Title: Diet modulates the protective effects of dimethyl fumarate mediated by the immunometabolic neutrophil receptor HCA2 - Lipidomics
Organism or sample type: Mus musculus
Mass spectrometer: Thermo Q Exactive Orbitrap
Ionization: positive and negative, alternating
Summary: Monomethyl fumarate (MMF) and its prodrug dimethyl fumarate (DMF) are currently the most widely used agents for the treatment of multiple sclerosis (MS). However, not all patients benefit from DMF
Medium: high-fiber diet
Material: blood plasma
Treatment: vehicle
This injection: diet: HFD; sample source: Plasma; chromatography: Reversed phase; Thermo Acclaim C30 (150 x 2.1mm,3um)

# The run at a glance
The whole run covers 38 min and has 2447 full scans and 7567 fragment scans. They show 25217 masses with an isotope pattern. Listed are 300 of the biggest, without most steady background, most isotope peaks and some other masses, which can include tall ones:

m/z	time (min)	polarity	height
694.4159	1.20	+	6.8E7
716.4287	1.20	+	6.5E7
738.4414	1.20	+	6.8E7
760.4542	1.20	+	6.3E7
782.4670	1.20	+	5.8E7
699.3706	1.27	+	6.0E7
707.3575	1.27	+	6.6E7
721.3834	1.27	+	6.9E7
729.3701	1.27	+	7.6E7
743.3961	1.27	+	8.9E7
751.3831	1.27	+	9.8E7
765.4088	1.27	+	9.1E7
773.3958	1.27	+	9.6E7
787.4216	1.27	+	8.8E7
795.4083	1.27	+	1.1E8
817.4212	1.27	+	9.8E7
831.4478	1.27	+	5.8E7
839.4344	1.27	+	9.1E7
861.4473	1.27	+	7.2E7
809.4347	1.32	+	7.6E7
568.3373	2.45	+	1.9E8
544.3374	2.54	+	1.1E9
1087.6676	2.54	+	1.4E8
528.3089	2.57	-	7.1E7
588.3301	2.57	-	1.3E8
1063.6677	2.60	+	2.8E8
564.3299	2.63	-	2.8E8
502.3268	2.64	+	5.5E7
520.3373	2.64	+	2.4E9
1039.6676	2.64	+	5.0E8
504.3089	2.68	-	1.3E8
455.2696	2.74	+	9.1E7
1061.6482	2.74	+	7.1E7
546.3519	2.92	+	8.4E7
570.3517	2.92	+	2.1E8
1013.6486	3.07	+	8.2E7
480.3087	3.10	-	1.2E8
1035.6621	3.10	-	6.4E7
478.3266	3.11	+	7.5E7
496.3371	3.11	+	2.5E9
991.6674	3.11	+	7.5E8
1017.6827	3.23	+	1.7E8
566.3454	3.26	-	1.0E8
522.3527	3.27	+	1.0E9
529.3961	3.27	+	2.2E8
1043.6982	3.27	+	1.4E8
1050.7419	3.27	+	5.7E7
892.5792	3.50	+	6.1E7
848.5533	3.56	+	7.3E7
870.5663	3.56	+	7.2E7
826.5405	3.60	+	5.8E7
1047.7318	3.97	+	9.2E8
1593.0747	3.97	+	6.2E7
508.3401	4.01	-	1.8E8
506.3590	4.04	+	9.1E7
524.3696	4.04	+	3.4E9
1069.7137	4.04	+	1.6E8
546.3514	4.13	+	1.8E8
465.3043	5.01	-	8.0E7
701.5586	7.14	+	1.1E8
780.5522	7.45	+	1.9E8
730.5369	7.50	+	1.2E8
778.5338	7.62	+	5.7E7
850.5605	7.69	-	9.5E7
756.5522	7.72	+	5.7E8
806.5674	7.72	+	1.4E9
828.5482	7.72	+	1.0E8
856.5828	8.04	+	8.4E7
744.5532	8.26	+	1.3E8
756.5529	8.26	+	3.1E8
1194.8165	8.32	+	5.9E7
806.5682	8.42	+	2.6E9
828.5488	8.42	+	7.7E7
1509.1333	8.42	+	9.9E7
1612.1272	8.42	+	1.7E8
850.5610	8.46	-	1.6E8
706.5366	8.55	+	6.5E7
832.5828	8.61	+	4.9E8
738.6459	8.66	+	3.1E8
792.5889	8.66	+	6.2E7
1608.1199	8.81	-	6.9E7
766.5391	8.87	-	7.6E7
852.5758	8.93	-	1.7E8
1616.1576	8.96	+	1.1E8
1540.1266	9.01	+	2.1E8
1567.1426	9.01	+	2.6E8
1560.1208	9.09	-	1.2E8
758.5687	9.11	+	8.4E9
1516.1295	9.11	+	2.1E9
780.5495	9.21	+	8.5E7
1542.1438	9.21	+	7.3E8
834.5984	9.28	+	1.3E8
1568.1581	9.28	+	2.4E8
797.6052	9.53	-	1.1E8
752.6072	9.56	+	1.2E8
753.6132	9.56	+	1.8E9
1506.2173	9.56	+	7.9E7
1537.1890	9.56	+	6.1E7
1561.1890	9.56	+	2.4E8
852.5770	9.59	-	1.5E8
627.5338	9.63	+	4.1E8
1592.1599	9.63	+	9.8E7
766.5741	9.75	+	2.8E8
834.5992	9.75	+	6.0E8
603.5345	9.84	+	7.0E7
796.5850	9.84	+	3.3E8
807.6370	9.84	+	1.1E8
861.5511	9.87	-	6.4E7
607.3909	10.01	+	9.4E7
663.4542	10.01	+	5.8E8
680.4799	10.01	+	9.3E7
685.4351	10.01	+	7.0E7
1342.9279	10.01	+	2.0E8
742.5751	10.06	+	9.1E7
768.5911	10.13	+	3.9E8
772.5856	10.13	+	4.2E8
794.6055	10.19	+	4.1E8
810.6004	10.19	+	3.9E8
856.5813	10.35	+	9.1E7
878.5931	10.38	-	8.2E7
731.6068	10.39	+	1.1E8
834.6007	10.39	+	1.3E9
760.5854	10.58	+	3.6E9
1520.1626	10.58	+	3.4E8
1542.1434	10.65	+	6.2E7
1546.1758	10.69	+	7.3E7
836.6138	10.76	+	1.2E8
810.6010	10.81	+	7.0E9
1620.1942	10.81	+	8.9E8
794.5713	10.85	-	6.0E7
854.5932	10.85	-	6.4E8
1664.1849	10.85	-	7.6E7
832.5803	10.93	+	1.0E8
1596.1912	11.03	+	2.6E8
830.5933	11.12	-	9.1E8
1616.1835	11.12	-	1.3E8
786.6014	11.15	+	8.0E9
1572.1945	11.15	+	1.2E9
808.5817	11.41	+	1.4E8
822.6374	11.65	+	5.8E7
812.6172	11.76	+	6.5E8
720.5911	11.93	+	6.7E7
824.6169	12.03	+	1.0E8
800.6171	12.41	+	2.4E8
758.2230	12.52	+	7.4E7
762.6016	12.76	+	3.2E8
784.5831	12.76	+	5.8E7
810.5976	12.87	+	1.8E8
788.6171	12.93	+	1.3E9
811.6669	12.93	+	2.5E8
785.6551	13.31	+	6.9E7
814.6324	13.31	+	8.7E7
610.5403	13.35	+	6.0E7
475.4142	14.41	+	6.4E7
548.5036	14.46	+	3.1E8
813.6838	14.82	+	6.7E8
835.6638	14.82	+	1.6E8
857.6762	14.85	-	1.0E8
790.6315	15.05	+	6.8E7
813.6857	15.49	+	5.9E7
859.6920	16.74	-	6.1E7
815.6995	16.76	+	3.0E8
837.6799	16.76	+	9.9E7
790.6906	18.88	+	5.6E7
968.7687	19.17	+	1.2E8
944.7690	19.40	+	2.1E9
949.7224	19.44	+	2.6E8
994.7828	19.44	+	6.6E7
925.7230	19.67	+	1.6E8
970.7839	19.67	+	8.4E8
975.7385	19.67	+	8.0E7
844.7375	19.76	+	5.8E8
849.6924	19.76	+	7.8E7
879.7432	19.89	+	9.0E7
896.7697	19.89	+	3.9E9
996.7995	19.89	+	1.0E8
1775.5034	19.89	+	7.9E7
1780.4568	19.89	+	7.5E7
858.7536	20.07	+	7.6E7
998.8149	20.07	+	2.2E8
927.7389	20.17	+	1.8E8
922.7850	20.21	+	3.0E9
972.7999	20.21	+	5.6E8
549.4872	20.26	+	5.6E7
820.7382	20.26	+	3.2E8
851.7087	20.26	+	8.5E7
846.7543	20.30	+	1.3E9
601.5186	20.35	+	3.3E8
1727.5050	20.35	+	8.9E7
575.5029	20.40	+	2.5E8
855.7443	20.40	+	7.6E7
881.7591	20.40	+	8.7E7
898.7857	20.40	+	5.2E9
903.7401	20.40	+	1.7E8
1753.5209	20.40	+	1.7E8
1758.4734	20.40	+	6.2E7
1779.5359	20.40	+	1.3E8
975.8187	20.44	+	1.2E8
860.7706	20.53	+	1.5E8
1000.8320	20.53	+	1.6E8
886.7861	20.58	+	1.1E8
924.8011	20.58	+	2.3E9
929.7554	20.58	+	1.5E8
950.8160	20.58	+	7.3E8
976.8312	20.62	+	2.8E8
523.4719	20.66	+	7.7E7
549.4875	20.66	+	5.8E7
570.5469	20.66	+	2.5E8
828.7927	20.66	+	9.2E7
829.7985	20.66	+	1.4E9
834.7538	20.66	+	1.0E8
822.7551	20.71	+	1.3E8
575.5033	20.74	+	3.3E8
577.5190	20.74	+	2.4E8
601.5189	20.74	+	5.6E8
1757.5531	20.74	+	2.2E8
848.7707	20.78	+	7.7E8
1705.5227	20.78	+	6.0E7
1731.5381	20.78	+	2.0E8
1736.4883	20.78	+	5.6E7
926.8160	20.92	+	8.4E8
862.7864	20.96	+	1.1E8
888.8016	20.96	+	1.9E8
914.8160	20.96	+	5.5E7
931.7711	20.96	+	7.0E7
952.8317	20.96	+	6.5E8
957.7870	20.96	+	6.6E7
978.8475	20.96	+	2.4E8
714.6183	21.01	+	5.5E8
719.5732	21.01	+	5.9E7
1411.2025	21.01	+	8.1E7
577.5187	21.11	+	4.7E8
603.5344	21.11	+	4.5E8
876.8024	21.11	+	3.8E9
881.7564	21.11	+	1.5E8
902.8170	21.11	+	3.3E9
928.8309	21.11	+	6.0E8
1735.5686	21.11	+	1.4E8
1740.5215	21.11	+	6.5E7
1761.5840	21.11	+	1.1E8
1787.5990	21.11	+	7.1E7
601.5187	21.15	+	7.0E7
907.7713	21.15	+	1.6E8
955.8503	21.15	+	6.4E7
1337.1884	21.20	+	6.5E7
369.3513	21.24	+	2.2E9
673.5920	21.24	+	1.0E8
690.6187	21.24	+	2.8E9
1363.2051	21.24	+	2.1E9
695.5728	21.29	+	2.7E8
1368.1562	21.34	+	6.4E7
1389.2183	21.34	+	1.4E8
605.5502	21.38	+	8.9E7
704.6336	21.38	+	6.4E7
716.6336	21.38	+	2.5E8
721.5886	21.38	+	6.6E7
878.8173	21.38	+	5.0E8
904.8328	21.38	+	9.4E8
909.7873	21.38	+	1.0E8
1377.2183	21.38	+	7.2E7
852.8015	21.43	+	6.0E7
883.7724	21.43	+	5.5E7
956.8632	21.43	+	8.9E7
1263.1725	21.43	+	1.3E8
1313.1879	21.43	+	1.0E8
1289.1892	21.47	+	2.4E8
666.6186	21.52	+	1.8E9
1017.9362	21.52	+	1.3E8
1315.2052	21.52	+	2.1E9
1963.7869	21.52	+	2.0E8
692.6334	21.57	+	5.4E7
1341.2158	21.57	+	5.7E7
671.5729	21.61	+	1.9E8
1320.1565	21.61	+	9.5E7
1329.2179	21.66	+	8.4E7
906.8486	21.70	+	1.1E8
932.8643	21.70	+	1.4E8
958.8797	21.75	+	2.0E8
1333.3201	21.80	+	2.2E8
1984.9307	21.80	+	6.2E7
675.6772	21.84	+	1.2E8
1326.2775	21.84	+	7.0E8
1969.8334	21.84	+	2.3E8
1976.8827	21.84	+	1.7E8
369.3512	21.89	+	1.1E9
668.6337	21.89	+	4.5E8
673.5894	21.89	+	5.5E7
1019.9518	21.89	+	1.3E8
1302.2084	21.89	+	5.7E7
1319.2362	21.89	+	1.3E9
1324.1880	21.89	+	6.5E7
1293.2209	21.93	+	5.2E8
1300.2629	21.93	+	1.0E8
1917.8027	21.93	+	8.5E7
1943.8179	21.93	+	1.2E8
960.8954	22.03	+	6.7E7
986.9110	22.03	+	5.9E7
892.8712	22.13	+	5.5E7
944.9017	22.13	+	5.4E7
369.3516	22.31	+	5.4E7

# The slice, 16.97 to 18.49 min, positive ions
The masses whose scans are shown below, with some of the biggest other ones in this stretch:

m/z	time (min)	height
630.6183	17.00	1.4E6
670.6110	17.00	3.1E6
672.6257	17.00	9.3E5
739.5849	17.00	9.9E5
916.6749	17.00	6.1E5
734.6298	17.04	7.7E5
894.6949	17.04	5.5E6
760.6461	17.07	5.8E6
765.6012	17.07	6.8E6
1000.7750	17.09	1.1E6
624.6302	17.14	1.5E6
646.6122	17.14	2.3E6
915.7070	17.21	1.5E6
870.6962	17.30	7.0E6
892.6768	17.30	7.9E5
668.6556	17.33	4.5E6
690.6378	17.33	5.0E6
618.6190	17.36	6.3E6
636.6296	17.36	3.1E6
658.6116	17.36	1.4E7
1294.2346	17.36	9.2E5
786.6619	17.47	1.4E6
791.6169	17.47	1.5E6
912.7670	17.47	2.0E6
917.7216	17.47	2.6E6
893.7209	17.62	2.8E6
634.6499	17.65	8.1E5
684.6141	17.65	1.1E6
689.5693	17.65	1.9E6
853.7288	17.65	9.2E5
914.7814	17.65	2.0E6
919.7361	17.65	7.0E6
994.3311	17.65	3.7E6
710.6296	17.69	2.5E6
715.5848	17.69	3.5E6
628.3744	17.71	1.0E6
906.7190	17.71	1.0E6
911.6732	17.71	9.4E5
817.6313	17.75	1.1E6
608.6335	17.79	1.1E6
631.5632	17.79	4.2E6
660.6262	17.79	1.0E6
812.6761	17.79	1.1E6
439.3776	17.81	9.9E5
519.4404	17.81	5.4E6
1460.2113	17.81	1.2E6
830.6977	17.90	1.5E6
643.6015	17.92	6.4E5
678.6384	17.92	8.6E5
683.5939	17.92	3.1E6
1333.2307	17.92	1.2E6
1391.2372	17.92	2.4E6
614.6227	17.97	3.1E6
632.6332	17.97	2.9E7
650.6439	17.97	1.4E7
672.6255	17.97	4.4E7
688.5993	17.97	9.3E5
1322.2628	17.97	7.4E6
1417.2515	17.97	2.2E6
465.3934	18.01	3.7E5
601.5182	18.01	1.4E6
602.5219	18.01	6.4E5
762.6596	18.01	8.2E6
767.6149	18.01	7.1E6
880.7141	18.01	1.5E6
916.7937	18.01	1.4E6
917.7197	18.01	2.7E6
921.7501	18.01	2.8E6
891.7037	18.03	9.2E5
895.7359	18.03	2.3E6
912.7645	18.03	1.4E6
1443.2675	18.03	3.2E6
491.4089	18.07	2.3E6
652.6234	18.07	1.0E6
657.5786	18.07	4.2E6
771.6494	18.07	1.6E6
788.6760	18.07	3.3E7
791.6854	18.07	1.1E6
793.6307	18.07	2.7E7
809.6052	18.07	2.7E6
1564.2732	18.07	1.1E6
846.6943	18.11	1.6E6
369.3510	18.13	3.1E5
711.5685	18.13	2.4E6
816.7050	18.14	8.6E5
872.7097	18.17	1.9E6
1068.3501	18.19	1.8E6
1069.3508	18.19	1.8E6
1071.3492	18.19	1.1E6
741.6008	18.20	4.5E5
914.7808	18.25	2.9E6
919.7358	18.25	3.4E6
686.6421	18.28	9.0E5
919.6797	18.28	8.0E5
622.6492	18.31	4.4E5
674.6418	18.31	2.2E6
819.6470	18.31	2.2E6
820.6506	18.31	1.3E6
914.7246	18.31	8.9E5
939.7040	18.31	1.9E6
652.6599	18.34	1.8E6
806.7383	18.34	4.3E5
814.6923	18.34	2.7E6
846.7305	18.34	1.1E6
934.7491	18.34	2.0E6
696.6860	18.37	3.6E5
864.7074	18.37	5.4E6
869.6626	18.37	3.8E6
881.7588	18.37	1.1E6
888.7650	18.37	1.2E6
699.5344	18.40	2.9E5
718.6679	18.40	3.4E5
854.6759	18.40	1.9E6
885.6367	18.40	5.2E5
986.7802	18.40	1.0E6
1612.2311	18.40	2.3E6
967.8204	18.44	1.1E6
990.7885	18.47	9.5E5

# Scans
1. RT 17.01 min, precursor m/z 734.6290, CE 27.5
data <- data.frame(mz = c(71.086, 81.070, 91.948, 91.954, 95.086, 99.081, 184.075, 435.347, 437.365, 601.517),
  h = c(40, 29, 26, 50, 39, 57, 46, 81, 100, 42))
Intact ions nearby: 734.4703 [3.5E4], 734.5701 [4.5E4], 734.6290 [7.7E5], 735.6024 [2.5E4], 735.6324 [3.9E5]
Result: Precursor ion composition C45H84NO6+; no structure assigned.
Peaks:
71.086: C5H11+
81.070: C6H9+
95.086: C7H11+
99.081: C6H11O+
184.075: C12H10NO+
435.347: C27H47O4+
437.365: C27H49O4+
601.517: C39H69O4+

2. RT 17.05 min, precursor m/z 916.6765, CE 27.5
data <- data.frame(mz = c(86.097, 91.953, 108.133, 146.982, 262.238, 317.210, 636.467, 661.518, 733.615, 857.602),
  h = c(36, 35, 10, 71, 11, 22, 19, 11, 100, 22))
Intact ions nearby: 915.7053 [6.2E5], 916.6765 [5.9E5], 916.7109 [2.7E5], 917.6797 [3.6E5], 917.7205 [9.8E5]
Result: Probably PC 44:4, C52H96NO8P, as [M+Na]+. This ion alone may not settle the call. Estimated probability 0.89.
Peaks:
86.097: C5H12N+
146.982: C2H5NaO4P+
262.238: C14H32NO3+
857.602: C49H87NaO8P+

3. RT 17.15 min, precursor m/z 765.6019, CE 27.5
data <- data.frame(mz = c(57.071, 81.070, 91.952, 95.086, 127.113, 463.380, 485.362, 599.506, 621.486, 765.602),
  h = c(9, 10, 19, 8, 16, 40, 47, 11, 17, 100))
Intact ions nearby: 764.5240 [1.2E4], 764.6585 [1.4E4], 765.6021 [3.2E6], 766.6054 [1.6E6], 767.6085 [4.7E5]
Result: Tentative composition C47H82NaO6+.
Peaks:
57.071: C4H9+
81.070: C6H9+
95.086: C7H11+
127.113: C8H15O+
621.486: C39H66NaO4+
765.602: precursor

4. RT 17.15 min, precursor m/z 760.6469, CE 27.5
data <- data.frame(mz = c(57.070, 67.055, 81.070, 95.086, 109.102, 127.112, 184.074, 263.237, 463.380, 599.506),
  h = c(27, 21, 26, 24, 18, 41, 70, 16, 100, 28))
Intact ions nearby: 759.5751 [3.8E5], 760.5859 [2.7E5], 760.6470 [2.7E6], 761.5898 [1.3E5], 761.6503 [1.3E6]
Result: Level 3: TG 44:4 | C47H82O6 | [M+NH4]+.
Peaks:
57.070: C4H9+
67.055: C5H7+
81.070: C6H9+
95.086: C7H11+
109.102: C8H13+
127.112: C8H15O+
263.237: C18H31O+
463.380: C29H51O4+
599.506: C39H67O4+

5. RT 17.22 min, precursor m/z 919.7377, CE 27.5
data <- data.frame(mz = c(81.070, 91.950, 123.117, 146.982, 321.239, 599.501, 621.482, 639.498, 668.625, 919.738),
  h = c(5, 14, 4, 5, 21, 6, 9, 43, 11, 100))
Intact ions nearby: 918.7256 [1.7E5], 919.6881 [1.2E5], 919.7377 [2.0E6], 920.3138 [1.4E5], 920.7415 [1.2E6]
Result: Tentative composition C57H100NaO7+.
Peaks:
81.070: C6H9+
123.117: C9H15+
321.239: C18H34NaO3+
919.738: precursor

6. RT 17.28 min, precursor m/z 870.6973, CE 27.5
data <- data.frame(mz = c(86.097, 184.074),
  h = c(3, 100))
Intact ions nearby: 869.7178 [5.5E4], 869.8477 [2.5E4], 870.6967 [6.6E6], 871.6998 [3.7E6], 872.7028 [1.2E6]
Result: Likely formula C50H96NO8P ([M+H]+, ion C50H97NO8P+). Estimated probability 0.98. Likely class: Glycerophospholipids.
Peaks:
184.074: C5H15NO4P+

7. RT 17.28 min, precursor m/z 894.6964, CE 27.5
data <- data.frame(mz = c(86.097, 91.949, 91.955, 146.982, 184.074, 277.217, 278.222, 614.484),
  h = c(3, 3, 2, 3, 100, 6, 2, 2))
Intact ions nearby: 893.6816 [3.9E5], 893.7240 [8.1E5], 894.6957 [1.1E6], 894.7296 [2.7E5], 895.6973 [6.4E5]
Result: This mass peaks at the same time as that of scan 2, and the two masses fit one molecule, C52H96NO8P, as [M+Na]+ there and [M+H]+ here. So this ion is probably C52H97NO8P+.
Peaks:
184.074: C5H15NO4P+
277.217: C18H29O2+

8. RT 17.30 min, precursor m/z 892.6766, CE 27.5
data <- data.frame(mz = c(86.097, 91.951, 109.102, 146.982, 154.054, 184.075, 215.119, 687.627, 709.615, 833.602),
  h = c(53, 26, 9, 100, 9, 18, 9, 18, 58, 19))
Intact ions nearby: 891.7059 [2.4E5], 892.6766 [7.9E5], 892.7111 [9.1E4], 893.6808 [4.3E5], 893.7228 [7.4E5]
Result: Elutes with scan 6, and the two masses fit one molecule, C50H96NO8P, as [M+H]+ there and [M+Na]+ here. That would make the ion C50H96NNaO8P+.
Peaks:
86.097: C5H12N+
109.102: C8H13+
146.982: C2H5NaO4P+
833.602: C47H87NaO8P+

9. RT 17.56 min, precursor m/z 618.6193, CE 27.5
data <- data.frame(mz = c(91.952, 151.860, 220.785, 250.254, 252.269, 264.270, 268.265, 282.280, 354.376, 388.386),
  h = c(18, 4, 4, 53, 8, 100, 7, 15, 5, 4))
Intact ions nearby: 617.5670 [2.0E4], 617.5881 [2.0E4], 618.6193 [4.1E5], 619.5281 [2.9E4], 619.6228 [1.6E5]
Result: ceramide; Cer 41:1;O2; C41H81NO3; [M+H-H2O]+.
Peaks:
250.254: C17H32N+
252.269: C17H34N+
264.270: C18H34N+
268.265: C17H34NO+
282.280: C18H36NO+
354.376: C23H48NO+

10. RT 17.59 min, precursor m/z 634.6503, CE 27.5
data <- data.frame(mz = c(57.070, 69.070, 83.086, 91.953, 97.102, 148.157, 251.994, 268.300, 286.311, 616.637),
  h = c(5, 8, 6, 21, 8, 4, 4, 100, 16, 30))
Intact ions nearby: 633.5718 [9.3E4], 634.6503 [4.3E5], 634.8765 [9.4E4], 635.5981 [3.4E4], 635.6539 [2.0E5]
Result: The ion is C42H84NO2+. Estimated probability 1.00.
Peaks:
57.070: C4H9+
69.070: C5H9+
83.086: C6H11+
97.102: C7H13+
268.300: C18H38N+
286.311: C18H40NO+
616.637: C42H82NO+

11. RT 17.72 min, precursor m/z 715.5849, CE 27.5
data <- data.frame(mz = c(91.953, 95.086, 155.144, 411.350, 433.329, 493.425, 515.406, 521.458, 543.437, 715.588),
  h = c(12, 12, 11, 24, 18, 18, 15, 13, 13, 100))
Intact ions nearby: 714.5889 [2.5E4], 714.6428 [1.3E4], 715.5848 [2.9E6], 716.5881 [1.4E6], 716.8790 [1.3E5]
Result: Likely formula C43H80O6 ([M+Na]+, ion C43H80NaO6+). Estimated probability 0.90. Likely class: Glycerolipids.
Peaks:
95.086: C7H11+
155.144: C10H19O+
411.350: C25H47O4+
433.329: C25H46NaO4+
515.406: C31H56NaO4+
543.437: C33H60NaO4+
715.588: precursor

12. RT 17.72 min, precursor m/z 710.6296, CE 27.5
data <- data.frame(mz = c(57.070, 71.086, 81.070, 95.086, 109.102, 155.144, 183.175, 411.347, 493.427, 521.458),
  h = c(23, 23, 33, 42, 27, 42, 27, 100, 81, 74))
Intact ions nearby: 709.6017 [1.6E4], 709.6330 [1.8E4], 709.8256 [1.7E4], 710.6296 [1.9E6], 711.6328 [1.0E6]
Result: Comes out with scan 11, and the two masses fit one molecule, C43H80O6, as [M+Na]+ there and [M+NH4]+ here. Lipid: TG 40:1 (C43H80O6, [M+NH4]+). Only the total of carbons and double bonds is known.
Peaks:
57.070: C4H9+
71.086: C5H11+
81.070: C6H9+
95.086: C7H11+
109.102: C8H13+
155.144: C10H19O+
183.175: C12H23O+
411.347: C25H47O4+
493.427: C31H57O4+
521.458: C33H61O4+

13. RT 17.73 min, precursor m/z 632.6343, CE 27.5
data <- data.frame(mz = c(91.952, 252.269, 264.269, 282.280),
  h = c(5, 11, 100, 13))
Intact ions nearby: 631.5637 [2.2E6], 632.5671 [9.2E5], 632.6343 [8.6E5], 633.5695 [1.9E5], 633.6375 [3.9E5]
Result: Likely formula C42H83NO3 ([M+H-H2O]+, ion C42H82NO2+). Estimated probability 0.96. Likely class: Sphingolipids.
Peaks:
252.269: C17H34N+
264.269: C18H34N+
282.280: C18H36NO+

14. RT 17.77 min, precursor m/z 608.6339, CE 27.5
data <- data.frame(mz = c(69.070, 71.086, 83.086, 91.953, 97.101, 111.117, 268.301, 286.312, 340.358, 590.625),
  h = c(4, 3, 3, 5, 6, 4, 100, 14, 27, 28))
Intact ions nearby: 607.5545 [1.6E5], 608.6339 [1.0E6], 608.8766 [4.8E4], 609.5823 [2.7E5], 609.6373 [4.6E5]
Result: Likely formula C40H81NO2 ([M+H]+, ion C40H82NO2+). Estimated probability 0.97. Likely class: Fatty Acyls.
Peaks:
97.101: C7H13+
268.301: C18H38N+
286.312: C18H40NO+
340.358: C22H46NO+
590.625: C40H80NO+

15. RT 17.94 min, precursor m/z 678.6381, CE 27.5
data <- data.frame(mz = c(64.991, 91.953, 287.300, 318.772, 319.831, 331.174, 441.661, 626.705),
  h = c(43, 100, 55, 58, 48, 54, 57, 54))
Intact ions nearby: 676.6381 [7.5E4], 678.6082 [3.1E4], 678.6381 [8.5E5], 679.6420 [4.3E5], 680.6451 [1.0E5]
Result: Likely inorganic or metal-containing ion. Estimated probability 0.65.

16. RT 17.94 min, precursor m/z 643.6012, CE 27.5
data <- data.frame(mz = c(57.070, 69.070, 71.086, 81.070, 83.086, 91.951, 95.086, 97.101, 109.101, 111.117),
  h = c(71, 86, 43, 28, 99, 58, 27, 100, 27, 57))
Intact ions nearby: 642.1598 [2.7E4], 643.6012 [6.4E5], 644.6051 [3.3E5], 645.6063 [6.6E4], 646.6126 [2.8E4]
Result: Tentative composition C41H80NaO3+. This ion alone may not settle the call. Estimated probability 0.86.
Peaks:
57.070: C4H9+
69.070: C5H9+
71.086: C5H11+
81.070: C6H9+
83.086: C6H11+
95.086: C7H11+
97.101: C7H13+
109.101: C8H13+
111.117: C8H15+

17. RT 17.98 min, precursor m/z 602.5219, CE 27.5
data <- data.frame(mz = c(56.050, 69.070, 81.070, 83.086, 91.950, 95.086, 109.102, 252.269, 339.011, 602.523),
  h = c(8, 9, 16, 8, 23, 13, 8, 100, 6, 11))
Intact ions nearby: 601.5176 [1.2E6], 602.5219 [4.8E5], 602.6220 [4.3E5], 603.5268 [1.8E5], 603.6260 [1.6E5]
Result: By mass alone: 109.102 C8H13+, 95.086 C7H11+, 83.086 C6H11+, 81.070 C6H9+, 69.070 C5H9+, 56.050 C3H6N+.

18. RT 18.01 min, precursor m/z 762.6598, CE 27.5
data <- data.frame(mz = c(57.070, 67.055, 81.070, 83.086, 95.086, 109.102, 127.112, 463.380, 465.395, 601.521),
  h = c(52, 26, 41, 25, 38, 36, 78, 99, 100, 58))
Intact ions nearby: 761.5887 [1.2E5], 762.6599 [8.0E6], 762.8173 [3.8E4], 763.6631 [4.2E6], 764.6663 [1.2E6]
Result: triacylglycerol; TG 44:3; C47H84O6; [M+NH4]+.
Peaks:
57.070: C4H9+
67.055: C5H7+
81.070: C6H9+
83.086: C6H11+
95.086: C7H11+
109.102: C8H13+
127.112: C8H15O+
463.380: C29H51O4+
465.395: C29H53O4+
601.521: C39H69O4+

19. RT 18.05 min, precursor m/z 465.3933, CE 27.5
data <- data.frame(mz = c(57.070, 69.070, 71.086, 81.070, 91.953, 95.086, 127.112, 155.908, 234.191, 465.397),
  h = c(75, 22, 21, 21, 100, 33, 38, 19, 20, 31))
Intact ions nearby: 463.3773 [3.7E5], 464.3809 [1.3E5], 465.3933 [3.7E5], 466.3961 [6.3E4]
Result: By mass alone: 95.086 C7H11+, 81.070 C6H9+, 71.086 C5H11+, 69.070 C5H9+, 57.070 C4H9+.

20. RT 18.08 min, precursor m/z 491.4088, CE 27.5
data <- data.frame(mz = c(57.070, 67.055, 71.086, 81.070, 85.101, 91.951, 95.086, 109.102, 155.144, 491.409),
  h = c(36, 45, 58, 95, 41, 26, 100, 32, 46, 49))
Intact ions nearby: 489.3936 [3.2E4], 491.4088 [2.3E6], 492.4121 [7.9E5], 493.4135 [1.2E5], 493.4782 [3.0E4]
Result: Likely formula C31H56O5 ([M+H-H2O]+, ion C31H55O4+). Estimated probability 0.92.
Peaks:
57.070: C4H9+
67.055: C5H7+
71.086: C5H11+
81.070: C6H9+
85.101: C6H13+
95.086: C7H11+
109.102: C8H13+
155.144: C10H19O+
491.409: precursor

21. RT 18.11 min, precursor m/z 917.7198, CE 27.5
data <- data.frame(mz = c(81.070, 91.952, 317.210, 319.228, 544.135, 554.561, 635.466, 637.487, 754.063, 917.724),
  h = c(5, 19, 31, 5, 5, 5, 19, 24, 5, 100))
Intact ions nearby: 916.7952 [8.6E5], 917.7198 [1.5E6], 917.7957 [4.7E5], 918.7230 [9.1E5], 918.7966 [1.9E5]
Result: Tentative composition C57H98NaO7+.
Peaks:
81.070: C6H9+
319.228: C20H31O3+
917.724: precursor

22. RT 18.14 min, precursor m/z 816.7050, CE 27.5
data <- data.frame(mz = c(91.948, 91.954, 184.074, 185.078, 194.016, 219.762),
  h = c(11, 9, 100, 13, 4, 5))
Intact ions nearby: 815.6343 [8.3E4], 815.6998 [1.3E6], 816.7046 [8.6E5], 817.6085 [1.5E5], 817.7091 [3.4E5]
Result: Probably SM 42:1;O2, C47H95N2O6P, as [M+H]+. The selected precursor is its M+1 isotope peak. Estimated probability 0.82.

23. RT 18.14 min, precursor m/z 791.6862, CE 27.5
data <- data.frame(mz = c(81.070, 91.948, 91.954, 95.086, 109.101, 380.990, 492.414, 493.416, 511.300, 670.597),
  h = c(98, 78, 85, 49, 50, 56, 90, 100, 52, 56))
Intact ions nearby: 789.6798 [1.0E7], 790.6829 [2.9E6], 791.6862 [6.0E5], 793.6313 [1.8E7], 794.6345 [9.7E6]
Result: Tentative composition C48H91N2O6+. This ion alone may not settle the call. Estimated probability 0.72.
Peaks:
81.070: C6H9+
95.086: C7H11+
109.101: C8H13+
493.416: C30H55NO4+•
670.597: C40H80NO6+

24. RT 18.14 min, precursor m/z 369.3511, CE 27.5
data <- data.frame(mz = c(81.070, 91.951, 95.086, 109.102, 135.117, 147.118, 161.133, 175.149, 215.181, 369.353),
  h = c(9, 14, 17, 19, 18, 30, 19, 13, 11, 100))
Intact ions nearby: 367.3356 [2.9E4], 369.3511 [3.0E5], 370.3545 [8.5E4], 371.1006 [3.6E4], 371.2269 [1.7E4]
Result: The ion is C27H45+. Estimated probability 1.00. Likely class: Steroids and steroid derivatives.
Peaks:
81.070: C6H9+
95.086: C7H11+
109.102: C8H13+
135.117: C10H15+
147.118: C11H15+
161.133: C12H17+
175.149: C13H19+
215.181: C16H23+
369.353: precursor
Ranked candidates:
14% Cholestan-3-One, CC(C)CCCC(C)C1CCC2C3CCC4CC(=O)CCC4(C)C3CCC12C as [M+H-H2O]+
5% 5-beta-cholestan-3-beta,6-beta-diol, CC(C)CCCC(C)C1CCC2C3CC(O)C4CC(O)CCC4(C)C3CCC12C as [M+H-2H2O]+
5% CC(C)CCCC(C)C1CCC2C3CCC4CC(O)CC(O)C4(C)C3CCC12C as [M+H-2H2O]+
3% 5alpha-Hydroxycholesterol, CC(C)CCCC(C)C1CCC2C3CCC4(O)CC(O)CCC4(C)C3CCC12C as [M+H-2H2O]+
3% 5beta-cholestane-3alpha,7alpha-diol, CC(C)CCCC(C)C1CCC2C3C(O)CC4CC(O)CCC4(C)C3CCC12C as [M+H-2H2O]+
70% none of these

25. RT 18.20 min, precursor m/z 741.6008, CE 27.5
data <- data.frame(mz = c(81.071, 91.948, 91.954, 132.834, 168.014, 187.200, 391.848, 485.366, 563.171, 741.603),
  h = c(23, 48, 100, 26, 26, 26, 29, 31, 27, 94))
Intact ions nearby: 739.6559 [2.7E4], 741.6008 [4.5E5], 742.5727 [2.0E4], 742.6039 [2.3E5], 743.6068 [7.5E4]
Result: The ion is C45H82NaO6+. A better scan would help confirm this. Some main peaks are unassigned, so the spectrum may be mixed.

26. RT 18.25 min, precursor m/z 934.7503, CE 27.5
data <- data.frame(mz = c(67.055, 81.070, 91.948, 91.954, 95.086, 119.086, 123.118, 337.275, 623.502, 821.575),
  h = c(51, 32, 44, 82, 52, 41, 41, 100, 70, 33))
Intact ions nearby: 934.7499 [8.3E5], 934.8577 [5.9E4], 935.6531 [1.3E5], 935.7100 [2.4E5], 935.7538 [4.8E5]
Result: Tentative composition C57H101NNaO7+. This ion alone may not settle the call. Estimated probability 0.86.
Peaks:
67.055: C5H7+
81.070: C6H9+
95.086: C7H11+
119.086: C9H11+
123.118: C9H15+

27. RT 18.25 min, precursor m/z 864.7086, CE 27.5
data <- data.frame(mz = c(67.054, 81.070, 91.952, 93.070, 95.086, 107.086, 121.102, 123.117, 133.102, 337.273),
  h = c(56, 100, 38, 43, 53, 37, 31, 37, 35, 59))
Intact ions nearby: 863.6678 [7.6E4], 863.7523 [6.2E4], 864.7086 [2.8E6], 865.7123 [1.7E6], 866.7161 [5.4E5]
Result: Tentative composition C55H94NO6+.
Peaks:
67.054: C5H7+
81.070: C6H9+
93.070: C7H9+
95.086: C7H11+
107.086: C8H11+
121.102: C9H13+
123.117: C9H15+
133.102: C10H13+
337.273: C21H37O3+

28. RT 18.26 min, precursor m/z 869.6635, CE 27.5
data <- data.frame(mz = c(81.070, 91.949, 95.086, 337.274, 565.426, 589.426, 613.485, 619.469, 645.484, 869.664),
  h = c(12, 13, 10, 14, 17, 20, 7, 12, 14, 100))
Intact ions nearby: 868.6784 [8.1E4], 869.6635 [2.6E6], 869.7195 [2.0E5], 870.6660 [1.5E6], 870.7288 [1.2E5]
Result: Elutes with scan 27, and the two masses fit one molecule, C55H90O6, as [M+NH4]+ there and [M+Na]+ here. The ion is then C55H90NaO6+.
Peaks:
81.070: C6H9+
95.086: C7H11+
619.469: C39H64NaO4+
645.484: C41H66NaO4+
869.664: precursor

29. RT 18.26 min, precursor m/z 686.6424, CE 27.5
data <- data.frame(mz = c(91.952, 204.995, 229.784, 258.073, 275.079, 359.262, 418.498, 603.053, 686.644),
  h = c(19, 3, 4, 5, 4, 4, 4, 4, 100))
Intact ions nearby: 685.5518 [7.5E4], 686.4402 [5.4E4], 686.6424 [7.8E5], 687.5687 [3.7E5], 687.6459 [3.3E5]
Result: Tentative composition C43H85NNaO3+. This ion alone may not settle the call.

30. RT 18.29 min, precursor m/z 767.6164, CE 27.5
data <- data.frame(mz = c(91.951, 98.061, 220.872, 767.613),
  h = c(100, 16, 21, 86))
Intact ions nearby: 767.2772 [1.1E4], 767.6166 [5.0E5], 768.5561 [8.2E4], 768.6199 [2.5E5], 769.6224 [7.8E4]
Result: This mass peaks at the same time as that of scan 18, and the two masses fit one molecule, C47H84O6, as [M+NH4]+ there and [M+Na]+ here. That would make the ion C47H84NaO6+.

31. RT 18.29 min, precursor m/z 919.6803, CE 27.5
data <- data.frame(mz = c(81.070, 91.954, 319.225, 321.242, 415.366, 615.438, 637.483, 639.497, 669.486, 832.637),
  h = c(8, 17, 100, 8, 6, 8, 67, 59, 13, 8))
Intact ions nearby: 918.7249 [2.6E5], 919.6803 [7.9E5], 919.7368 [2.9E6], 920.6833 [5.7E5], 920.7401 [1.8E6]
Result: By mass alone: 81.070 C6H9+. The spectrum may be mixed.

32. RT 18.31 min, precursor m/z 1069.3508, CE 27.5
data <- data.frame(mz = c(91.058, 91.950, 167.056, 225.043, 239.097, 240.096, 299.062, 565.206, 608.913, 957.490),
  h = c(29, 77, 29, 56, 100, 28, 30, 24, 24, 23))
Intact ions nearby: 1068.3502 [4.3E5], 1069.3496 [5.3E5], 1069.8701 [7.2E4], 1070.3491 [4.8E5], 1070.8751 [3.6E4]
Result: Likely siloxane background ion. Estimated probability 0.95.

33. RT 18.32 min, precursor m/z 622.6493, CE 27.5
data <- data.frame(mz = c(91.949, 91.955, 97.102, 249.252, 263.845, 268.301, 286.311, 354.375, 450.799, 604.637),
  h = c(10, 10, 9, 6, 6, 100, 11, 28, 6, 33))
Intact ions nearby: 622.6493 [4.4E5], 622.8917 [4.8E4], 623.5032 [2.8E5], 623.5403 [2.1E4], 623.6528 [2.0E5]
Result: Likely formula C41H83NO2 ([M+H]+, ion C41H84NO2+). Estimated probability 0.96.
Peaks:
97.102: C7H13+
268.301: C18H38N+
286.311: C18H40NO+
354.375: C23H48NO+
604.637: C41H82NO+
Ranked candidates for C41H83NO2 [M+H]+:
19% CCCCCCCCCCCCCCCCCCCCCCC(=O)NC(C)C(O)CCCCCCCCCCCCCCC (in silico)
81% none of these

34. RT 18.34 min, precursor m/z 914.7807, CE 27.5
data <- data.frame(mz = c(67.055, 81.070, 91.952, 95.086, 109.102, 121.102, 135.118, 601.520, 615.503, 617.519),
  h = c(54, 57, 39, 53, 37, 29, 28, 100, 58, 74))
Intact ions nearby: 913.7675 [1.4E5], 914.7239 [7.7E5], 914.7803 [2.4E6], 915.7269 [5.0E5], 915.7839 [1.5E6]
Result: Tentative composition C57H104NO7+.
Peaks:
67.055: C5H7+
81.070: C6H9+
95.086: C7H11+
109.102: C8H13+
121.102: C9H13+
135.118: C10H15+
601.520: C39H69O4+
615.503: C39H67O5+
617.519: C39H69O5+

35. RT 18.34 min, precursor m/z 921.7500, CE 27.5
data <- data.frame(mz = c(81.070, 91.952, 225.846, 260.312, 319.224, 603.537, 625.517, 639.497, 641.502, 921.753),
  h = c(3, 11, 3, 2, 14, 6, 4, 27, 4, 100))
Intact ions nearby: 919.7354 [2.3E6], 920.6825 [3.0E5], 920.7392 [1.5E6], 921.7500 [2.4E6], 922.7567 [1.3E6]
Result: Tentative composition C57H102NaO7+.
Peaks:
81.070: C6H9+
319.224: C18H32NaO3+
921.753: precursor

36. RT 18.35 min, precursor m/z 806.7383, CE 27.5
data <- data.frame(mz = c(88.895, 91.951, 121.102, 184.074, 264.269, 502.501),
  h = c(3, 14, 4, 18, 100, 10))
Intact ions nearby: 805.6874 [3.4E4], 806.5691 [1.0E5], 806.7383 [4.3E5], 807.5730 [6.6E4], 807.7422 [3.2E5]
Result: A weak lead: Cer 54:7;O2, C54H95NO3, [M+H]+. Estimated probability 0.50.
Peaks:
121.102: C9H13+
264.269: C18H34N+
502.501: C34H64NO+

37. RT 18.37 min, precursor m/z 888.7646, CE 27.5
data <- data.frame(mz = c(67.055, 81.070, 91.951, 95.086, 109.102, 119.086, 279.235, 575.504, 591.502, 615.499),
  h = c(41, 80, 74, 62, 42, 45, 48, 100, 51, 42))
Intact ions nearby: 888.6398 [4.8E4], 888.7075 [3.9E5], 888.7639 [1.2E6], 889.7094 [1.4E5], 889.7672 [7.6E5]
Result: Tentative composition C55H102NO7+.
Peaks:
67.055: C5H7+
81.070: C6H9+
95.086: C7H11+
109.102: C8H13+
119.086: C9H11+
279.235: C18H31O2+
575.504: C37H67O4+
591.502: C37H67O5+
615.499: C39H67O5+

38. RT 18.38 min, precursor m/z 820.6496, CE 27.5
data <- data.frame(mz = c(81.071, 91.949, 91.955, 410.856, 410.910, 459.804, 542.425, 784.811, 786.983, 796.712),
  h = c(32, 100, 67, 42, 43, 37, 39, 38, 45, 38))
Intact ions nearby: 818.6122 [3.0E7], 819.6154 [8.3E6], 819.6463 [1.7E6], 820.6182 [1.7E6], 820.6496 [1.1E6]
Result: Tentative composition C47H92NNaO6P+. This ion alone may not settle the call. The spectrum may be mixed.

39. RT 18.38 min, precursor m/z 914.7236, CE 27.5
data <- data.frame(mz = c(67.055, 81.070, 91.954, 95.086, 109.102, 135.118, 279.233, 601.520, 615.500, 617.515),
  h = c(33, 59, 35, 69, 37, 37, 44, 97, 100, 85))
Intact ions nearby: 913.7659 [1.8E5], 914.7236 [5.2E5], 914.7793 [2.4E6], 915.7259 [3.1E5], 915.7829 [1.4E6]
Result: By mass alone: 135.118 C10H15+, 109.102 C8H13+, 95.086 C7H11+, 81.070 C6H9+, 67.055 C5H7+. The spectrum may be mixed.

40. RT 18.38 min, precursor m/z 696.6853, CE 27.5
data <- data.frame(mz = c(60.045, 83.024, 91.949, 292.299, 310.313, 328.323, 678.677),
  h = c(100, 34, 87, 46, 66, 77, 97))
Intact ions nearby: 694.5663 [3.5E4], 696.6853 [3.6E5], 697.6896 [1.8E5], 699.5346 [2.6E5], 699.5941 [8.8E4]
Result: A weak lead: Cer 44:0;O3, C44H89NO4, [M+H]+. Estimated probability 0.53.
Peaks:
60.045: C2H6NO+
292.299: C20H38N+
310.313: C20H40NO+
328.323: C20H42NO2+
678.677: C44H88NO3+

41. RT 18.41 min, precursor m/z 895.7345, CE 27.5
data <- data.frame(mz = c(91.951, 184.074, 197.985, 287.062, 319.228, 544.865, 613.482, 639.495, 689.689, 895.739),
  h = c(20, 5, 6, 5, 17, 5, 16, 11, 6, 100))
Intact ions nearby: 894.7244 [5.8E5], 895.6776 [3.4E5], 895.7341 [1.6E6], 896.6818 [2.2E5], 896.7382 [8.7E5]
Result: This mass peaks at the same time as that of scan 21, and together they fit one molecule, C57H98O7, as [M+Na]+ there and [M+H]+ here. Going by this scan only: The ion is C55H100NaO7+. A better scan would help confirm this.

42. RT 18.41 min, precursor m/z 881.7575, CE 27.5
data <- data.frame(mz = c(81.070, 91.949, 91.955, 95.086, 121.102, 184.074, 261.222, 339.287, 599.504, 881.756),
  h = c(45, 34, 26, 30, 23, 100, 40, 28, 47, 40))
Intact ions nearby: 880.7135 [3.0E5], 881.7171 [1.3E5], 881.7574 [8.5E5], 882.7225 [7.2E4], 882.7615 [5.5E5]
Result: By mass alone: 121.102 C9H13+, 95.086 C7H11+, 81.070 C6H9+.

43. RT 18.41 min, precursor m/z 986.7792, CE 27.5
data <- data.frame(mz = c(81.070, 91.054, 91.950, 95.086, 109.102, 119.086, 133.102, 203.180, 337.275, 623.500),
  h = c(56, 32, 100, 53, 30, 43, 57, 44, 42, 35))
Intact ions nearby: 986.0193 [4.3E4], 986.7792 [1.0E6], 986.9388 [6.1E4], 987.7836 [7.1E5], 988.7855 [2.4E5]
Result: By mass alone: 133.102 C10H13+, 119.086 C9H11+, 109.102 C8H13+, 95.086 C7H11+, 91.054 C7H7+, 81.070 C6H9+. Commonly read as 91.054 (benzyl or tropylium), though other structures fit.

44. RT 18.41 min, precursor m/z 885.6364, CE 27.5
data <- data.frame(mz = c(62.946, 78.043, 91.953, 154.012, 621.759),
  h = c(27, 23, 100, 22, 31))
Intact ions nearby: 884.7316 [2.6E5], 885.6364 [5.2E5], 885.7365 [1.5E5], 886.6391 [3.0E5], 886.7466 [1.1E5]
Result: Comes out with scan 27, and the two masses fit one molecule, C55H90O6, as [M+NH4]+ there and [M+K]+ here. So this ion is probably C55H90KO6+.

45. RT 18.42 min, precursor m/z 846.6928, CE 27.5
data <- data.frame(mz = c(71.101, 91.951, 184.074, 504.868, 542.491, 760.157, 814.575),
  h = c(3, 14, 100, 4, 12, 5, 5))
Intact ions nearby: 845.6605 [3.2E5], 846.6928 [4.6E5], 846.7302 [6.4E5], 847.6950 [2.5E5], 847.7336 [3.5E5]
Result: Likely formula C48H96NO8P ([M+H]+, ion C48H97NO8P+). Estimated probability 0.81. The spectrum may be mixed.
Peaks:
184.074: C5H15NO4P+

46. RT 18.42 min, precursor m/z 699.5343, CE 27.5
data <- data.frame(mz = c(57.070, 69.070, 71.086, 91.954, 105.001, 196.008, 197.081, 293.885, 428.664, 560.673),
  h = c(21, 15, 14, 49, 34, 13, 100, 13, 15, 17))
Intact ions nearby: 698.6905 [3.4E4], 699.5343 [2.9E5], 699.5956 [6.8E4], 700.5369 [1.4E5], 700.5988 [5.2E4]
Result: By mass alone: 71.086 C5H11+, 69.070 C5H9+, 57.070 C4H9+.

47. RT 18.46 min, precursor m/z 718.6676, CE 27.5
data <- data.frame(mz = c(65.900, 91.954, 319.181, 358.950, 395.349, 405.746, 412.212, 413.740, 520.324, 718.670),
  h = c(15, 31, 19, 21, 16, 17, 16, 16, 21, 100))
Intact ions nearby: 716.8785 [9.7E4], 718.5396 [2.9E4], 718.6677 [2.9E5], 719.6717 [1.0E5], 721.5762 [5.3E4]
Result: Elutes with scan 40, and the two masses fit one molecule, C44H89NO4, as [M+H]+ there and [M+Na]+ here. So this ion is probably C44H89NNaO4+.

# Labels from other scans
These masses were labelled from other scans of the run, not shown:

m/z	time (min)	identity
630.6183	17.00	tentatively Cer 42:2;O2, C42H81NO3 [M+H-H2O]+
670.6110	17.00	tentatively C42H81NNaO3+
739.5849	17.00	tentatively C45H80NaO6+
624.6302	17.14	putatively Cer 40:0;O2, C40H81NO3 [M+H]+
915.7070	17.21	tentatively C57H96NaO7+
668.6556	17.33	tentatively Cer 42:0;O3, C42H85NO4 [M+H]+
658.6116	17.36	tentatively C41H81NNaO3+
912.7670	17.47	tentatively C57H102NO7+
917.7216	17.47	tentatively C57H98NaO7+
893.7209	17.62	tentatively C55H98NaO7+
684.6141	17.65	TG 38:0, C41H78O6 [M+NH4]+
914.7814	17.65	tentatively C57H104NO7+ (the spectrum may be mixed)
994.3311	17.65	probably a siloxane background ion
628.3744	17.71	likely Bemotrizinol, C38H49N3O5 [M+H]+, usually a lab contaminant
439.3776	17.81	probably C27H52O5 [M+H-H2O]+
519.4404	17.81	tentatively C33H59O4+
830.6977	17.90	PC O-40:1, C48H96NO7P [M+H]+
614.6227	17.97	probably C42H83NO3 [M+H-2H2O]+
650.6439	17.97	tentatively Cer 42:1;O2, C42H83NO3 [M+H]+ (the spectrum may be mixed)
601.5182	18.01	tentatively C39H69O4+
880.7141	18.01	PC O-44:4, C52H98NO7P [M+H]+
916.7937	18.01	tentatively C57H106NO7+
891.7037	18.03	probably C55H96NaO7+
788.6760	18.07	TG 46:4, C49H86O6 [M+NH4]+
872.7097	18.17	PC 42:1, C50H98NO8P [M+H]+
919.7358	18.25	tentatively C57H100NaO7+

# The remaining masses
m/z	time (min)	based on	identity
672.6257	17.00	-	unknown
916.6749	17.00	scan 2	likely PC 44:4, C52H96NO8P [M+Na]+
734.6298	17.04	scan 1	C45H84NO6+
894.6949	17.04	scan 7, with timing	probably [M+H]+ of the molecule that gives 916.6749 (likely PC 44:4)
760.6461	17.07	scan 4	TG 44:4, C47H82O6 [M+NH4]+
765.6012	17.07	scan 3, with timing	probably [M+Na]+ of the molecule that gives 760.6461 (TG 44:4)
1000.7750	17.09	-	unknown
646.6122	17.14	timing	probably [M+Na]+ of the molecule that gives 624.6302 (putatively Cer 40:0;O2)
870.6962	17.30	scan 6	probably C50H96NO8P [M+H]+
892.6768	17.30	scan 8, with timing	probably [M+Na]+ of the molecule that gives 870.6962 (C50H96NO8P)
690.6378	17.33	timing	probably [M+Na]+ of the molecule that gives 668.6556 (tentatively Cer 42:0;O3)
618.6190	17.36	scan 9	Cer 41:1;O2, C41H81NO3 [M+H-H2O]+
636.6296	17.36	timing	probably [M+H]+ of the molecule that gives 658.6116 (tentatively C41H81NO3)
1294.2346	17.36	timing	probably [2M+Na]+ of the molecule that gives 618.6190 (Cer 41:1;O2)
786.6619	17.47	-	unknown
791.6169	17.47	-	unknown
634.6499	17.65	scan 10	C42H84NO2+
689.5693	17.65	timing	probably [M+Na]+ of the molecule that gives 684.6141 (TG 38:0)
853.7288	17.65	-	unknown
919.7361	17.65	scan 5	tentatively C57H100NaO7+
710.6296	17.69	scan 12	TG 40:1, C43H80O6 [M+NH4]+
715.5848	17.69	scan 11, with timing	probably [M+Na]+ of the molecule that gives 710.6296 (TG 40:1)
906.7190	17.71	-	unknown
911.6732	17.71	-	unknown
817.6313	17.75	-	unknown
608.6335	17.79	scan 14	probably C40H81NO2 [M+H]+
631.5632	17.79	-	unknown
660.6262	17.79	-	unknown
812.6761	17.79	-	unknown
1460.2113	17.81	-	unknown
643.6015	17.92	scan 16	tentatively C41H80NaO3+
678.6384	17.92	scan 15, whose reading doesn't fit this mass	unknown
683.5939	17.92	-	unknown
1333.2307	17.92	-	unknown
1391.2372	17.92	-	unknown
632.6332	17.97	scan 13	probably C42H83NO3 [M+H-H2O]+
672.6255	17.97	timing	probably [M+Na]+ of the molecule that gives 650.6439 (tentatively Cer 42:1;O2)
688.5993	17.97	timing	probably [M+K]+ of the molecule that gives 650.6439 (tentatively Cer 42:1;O2)
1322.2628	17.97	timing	probably [2M+Na]+ of the molecule that gives 650.6439 (tentatively Cer 42:1;O2)
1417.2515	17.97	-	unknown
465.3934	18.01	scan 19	unknown
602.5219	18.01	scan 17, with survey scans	probably an isotope peak of 601.5182
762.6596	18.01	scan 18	TG 44:3, C47H84O6 [M+NH4]+
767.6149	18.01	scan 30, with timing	probably [M+Na]+ of the molecule that gives 762.6596 (TG 44:3)
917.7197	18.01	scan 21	tentatively C57H98NaO7+, which with 912.7645 fits [M+Na]+ of C57H98O7
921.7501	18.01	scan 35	tentatively C57H102NaO7+
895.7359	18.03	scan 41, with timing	probably C55H100NaO7+, though it may just be [M+H]+ of the molecule that gives 917.7197 (tentatively C57H98O7)
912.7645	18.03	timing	probably [M+NH4]+ of the molecule that gives 917.7197 (tentatively C57H98O7)
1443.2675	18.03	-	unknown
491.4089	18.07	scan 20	probably C31H56O5 [M+H-H2O]+
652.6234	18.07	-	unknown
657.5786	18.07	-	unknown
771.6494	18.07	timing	probably [M+H]+ of the molecule that gives 788.6760 (TG 46:4)
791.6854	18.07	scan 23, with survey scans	probably an isotope peak of 788.6760, and not the ion that its scan alone suggests
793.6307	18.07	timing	probably [M+Na]+ of the molecule that gives 788.6760 (TG 46:4)
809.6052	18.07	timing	probably [M+K]+ of the molecule that gives 788.6760 (TG 46:4)
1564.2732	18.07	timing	probably [2M+Na]+ of the molecule that gives 788.6760 (TG 46:4)
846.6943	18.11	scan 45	probably C48H96NO8P [M+H]+ (the spectrum may be mixed)
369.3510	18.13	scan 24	C27H45+
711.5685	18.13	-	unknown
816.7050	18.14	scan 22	perhaps an isotope peak of C47H96N2O6P+
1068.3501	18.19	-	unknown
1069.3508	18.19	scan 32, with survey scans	probably an isotope peak of 1068.3501
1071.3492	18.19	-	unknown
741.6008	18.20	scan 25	probably C45H82NaO6+ (the spectrum may be mixed)
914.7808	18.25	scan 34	tentatively C57H104NO7+
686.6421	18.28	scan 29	tentatively C43H85NNaO3+
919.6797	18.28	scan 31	unknown
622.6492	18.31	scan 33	probably C41H83NO2 [M+H]+
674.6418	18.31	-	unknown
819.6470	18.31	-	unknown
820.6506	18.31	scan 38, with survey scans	probably an isotope peak of 819.6470, and not the ion that its scan alone suggests
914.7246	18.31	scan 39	unknown
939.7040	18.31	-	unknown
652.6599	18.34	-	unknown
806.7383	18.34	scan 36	tentatively Cer 54:7;O2, C54H95NO3 [M+H]+
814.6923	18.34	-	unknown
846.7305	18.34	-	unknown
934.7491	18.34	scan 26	tentatively C57H101NNaO7+
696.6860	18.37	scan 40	tentatively Cer 44:0;O3, C44H89NO4 [M+H]+
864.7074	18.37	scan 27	tentatively C55H94NO6+, which with 869.6626 and 885.6367 fits [M+NH4]+ of C55H90O6
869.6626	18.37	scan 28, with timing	probably [M+Na]+ of the molecule that gives 864.7074 (tentatively C55H90O6)
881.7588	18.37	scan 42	unknown
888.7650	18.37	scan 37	tentatively C55H102NO7+
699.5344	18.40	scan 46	unknown
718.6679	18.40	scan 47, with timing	probably [M+Na]+ of the molecule that gives 696.6860 (tentatively Cer 44:0;O3)
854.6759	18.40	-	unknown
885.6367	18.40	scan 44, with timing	probably [M+K]+ of the molecule that gives 864.7074 (tentatively C55H90O6)
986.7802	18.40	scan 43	unknown
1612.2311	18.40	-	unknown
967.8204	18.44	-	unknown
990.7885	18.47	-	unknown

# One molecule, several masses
- At 17.00 min, 2 masses probably come from one molecule, likely PC 44:4 (C52H96NO8P): 916.6749 [M+Na]+ and 894.6949 [M+H]+.
- At 17.07 min, 2 masses probably come from one molecule, TG 44:4 (C47H82O6): 760.6461 [M+NH4]+ and 765.6012 [M+Na]+.
- At 17.14 min, 2 masses probably come from one molecule, putatively Cer 40:0;O2 (C40H81NO3): 624.6302 [M+H]+ and 646.6122 [M+Na]+.
- At 17.30 min, 2 masses probably come from one molecule, C50H96NO8P: 870.6962 [M+H]+ and 892.6768 [M+Na]+.
- At 17.33 min, 2 masses probably come from one molecule, tentatively Cer 42:0;O3 (C42H85NO4): 668.6556 [M+H]+ and 690.6378 [M+Na]+.
- At 17.36 min, 2 masses probably come from one molecule, Cer 41:1;O2 (C41H81NO3): 618.6190 [M+H-H2O]+ and 1294.2346 [2M+Na]+.
- At 17.36 min, 2 masses probably come from one molecule, C41H81NO3: 658.6116 [M+Na]+ and 636.6296 [M+H]+.
- At 17.65 min, 2 masses probably come from one molecule, TG 38:0 (C41H78O6): 684.6141 [M+NH4]+ and 689.5693 [M+Na]+.
- At 17.69 min, 2 masses probably come from one molecule, TG 40:1 (C43H80O6): 710.6296 [M+NH4]+ and 715.5848 [M+Na]+.
- At 17.97 min, 4 masses probably come from one molecule, tentatively Cer 42:1;O2 (C42H83NO3): 650.6439 [M+H]+, 672.6255 [M+Na]+, 688.5993 [M+K]+ and 1322.2628 [2M+Na]+.
- At 18.01 min, 2 masses probably come from one molecule, TG 44:3 (C47H84O6): 762.6596 [M+NH4]+ and 767.6149 [M+Na]+.
- At 18.01 min, 2 masses probably come from one molecule, C57H98O7: 917.7197 [M+Na]+ and 912.7645 [M+NH4]+.
- At 18.07 min, 5 masses probably come from one molecule, TG 46:4 (C49H86O6): 788.6760 [M+NH4]+, 771.6494 [M+H]+, 793.6307 [M+Na]+, 809.6052 [M+K]+ and 1564.2732 [2M+Na]+.
- At 18.37 min, 2 masses probably come from one molecule, tentatively Cer 44:0;O3 (C44H89NO4): 696.6860 [M+H]+ and 718.6679 [M+Na]+.
- At 18.37 min, 3 masses probably come from one molecule, C55H90O6: 864.7074 [M+NH4]+, 869.6626 [M+Na]+ and 885.6367 [M+K]+.